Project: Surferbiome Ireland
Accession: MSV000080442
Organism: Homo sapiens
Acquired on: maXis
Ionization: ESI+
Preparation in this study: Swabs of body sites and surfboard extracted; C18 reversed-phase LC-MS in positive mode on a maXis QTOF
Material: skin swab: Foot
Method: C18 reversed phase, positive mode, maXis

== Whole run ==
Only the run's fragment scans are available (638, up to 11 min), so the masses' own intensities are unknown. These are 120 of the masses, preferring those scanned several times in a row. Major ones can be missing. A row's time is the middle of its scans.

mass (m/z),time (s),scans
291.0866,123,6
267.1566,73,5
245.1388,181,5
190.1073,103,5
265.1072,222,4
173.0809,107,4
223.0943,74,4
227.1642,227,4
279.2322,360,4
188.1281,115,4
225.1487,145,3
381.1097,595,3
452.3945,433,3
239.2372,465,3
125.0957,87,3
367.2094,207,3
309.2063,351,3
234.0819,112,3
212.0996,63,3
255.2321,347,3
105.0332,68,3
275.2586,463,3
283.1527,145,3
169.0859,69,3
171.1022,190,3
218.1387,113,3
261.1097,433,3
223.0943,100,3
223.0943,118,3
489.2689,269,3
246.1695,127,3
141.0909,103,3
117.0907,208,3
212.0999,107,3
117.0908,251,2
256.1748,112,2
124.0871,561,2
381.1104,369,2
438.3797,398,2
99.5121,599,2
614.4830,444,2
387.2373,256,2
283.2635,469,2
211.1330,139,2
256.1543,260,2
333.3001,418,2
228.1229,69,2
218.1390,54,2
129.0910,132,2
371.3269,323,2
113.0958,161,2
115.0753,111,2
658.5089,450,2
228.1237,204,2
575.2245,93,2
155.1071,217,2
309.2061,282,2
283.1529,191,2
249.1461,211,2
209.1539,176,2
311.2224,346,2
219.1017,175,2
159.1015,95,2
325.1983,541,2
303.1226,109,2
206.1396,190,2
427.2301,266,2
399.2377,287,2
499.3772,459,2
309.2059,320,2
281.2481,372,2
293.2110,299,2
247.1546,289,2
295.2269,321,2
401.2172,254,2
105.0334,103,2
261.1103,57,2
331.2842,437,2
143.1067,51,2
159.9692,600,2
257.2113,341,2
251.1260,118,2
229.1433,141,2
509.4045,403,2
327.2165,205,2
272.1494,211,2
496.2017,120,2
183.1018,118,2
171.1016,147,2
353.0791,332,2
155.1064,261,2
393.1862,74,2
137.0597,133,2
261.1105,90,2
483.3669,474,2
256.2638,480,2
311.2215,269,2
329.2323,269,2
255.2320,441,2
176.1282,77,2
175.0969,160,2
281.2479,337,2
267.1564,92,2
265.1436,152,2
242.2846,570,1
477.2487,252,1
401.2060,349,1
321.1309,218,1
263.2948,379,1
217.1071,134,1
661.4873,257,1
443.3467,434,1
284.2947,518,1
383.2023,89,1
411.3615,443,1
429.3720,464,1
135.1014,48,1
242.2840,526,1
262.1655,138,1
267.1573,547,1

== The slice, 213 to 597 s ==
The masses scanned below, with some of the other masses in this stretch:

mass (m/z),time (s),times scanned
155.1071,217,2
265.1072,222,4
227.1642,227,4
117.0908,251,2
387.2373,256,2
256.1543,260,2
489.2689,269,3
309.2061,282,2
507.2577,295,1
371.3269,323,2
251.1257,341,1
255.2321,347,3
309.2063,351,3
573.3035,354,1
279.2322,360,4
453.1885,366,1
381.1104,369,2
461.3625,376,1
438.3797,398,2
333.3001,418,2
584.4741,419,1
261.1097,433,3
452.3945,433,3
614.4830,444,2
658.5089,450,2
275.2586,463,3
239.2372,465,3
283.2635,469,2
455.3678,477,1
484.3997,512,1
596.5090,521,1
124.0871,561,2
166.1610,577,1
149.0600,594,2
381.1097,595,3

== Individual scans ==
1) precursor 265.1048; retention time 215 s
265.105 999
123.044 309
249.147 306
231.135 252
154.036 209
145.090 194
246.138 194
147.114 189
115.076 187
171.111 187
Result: Ion formula probably C12H18NaO5+. Another ion of the same compound would help confirm this. Much of the strong signal is not assigned to this ion.

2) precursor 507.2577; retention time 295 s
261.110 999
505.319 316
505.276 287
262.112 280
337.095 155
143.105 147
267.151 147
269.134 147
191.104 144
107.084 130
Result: Not annotated.

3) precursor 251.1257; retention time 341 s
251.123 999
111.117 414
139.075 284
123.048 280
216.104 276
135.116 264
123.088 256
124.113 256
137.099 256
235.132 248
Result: Low-mass fragments fit 135.116 C10H15+, 111.117 C8H15+.

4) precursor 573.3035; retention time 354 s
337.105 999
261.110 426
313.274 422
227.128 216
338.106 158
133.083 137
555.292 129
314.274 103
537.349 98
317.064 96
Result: Precursor loses H2O to 555.292.

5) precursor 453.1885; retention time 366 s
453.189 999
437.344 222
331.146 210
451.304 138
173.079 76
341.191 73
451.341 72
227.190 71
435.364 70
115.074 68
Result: No confident match or formula.

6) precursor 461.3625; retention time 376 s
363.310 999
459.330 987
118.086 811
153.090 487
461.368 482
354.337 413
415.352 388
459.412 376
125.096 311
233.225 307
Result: Low-mass fragments fit 118.086 C5H12NO2+.

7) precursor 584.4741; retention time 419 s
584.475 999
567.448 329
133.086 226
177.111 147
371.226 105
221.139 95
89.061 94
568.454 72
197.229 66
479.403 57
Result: Tentatively CCCCCCCCCCCCCCOCCOCCOCCOCCOCCOCCOCCOCCO or a related isomer (C30H62O9, [M+NH4]+).
Peak assignments:
  584.475 precursor
  567.448 C30H63O9+ loss of NH3
  371.226 C16H35O9+
  221.139 C10H21O5+
  177.111 C8H17O4+
  133.086 C6H13O3+

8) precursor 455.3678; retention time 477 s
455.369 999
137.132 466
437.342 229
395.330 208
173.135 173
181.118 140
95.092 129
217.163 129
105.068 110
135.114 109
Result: Low-mass fragments fit 137.132 C10H17+.

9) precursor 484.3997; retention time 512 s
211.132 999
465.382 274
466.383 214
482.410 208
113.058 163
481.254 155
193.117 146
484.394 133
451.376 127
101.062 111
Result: Ion formula probably C28H54NO5+.
Peak assignments:
  484.394 precursor
  465.382 C28H51NO4+•
  211.132 C12H19O3+

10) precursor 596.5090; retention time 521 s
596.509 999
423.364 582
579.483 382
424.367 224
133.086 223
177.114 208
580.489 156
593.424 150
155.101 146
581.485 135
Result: Precursor loses NH3 to 579.483. Low-mass fragments fit 133.086 C6H13O3+. Possible markers: 133.086 (polyethylene glycol unit).

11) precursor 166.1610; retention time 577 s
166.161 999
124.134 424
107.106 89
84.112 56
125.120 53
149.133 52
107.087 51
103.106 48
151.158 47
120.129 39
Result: Precursor loses C3H9N to 107.087. Low-mass fragments fit 149.133 C11H17+.

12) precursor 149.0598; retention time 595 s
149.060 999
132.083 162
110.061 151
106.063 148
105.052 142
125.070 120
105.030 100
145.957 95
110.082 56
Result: Ion formula probably C9H9O2+.

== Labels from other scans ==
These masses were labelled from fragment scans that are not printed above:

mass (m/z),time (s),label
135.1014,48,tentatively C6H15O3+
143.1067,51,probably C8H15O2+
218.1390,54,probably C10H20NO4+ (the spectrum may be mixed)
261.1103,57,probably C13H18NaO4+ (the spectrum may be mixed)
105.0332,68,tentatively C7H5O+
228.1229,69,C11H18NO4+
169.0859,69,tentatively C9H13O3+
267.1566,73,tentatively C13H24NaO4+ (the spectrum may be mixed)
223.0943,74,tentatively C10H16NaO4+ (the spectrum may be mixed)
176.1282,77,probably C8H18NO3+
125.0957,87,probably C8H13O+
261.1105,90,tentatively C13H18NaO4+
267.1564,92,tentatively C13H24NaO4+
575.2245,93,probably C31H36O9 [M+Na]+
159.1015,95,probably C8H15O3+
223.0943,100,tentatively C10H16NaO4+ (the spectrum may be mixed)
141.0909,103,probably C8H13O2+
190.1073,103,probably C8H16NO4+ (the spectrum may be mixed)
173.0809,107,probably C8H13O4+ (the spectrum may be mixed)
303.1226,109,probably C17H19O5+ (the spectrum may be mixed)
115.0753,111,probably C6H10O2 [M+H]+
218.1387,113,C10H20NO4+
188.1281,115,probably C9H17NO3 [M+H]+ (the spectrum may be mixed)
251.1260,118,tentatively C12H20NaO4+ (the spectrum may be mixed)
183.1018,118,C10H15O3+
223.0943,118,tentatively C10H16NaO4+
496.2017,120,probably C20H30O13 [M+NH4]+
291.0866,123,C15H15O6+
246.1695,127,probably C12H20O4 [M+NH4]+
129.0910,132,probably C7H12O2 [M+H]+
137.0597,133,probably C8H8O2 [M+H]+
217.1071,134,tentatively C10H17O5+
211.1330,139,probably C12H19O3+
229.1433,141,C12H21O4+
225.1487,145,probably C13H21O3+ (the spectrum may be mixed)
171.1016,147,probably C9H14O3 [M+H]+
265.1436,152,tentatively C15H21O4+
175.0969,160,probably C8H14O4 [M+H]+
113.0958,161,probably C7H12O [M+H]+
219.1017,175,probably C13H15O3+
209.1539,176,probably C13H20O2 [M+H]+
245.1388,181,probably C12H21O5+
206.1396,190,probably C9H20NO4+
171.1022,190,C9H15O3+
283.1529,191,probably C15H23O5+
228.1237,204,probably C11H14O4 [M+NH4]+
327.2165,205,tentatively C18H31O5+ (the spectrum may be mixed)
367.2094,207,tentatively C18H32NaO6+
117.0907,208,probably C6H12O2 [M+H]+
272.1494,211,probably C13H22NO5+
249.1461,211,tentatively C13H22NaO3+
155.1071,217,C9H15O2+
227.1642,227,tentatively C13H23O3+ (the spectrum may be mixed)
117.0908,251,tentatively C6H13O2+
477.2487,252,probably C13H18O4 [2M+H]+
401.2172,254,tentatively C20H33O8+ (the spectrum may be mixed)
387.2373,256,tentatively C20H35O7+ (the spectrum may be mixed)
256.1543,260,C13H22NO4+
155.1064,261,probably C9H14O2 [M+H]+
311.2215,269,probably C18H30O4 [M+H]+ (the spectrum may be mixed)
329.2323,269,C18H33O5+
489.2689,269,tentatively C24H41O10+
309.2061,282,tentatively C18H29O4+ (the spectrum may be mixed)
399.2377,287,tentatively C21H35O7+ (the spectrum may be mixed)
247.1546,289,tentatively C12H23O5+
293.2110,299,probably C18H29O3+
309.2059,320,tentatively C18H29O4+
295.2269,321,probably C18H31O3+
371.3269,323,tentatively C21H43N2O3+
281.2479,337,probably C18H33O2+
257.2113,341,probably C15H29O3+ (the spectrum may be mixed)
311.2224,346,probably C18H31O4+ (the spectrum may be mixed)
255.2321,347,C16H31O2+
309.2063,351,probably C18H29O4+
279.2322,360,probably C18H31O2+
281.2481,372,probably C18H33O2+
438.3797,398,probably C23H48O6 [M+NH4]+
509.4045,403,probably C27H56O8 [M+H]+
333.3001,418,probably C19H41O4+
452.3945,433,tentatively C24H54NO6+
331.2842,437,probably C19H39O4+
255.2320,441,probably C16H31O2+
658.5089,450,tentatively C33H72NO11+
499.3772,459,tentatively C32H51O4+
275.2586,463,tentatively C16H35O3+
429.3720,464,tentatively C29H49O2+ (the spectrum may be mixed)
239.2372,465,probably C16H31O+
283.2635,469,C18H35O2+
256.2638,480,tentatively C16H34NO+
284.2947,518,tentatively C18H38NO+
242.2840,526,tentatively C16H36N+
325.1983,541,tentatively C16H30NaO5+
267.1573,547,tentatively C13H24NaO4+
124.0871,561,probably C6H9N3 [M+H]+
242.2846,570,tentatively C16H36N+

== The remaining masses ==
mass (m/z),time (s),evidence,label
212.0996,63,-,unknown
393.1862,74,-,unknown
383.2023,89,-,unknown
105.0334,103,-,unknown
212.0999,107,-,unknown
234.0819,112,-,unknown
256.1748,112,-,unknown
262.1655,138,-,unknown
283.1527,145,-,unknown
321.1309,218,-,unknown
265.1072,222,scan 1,tentatively C12H18NaO5+ (the spectrum may be mixed)
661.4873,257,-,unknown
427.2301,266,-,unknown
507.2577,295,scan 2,unknown
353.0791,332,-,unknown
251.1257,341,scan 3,unknown
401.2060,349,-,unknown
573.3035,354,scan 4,unknown
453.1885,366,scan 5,unknown
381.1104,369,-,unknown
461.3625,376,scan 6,unknown
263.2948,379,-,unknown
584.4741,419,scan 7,"tentatively CCCCCCCCCCCCCCOCCOCCOCCOCCOCCOCCOCCOCCO or an isomer, C30H62O9 [M+NH4]+, usually a lab contaminant"
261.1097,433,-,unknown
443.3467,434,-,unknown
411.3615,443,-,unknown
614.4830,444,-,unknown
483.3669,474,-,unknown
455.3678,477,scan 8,unknown
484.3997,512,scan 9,tentatively C28H54NO5+
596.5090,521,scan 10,unknown
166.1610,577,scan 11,unknown
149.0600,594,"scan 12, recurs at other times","tentatively C9H9O2+ (perhaps background, or a peak's tail)"
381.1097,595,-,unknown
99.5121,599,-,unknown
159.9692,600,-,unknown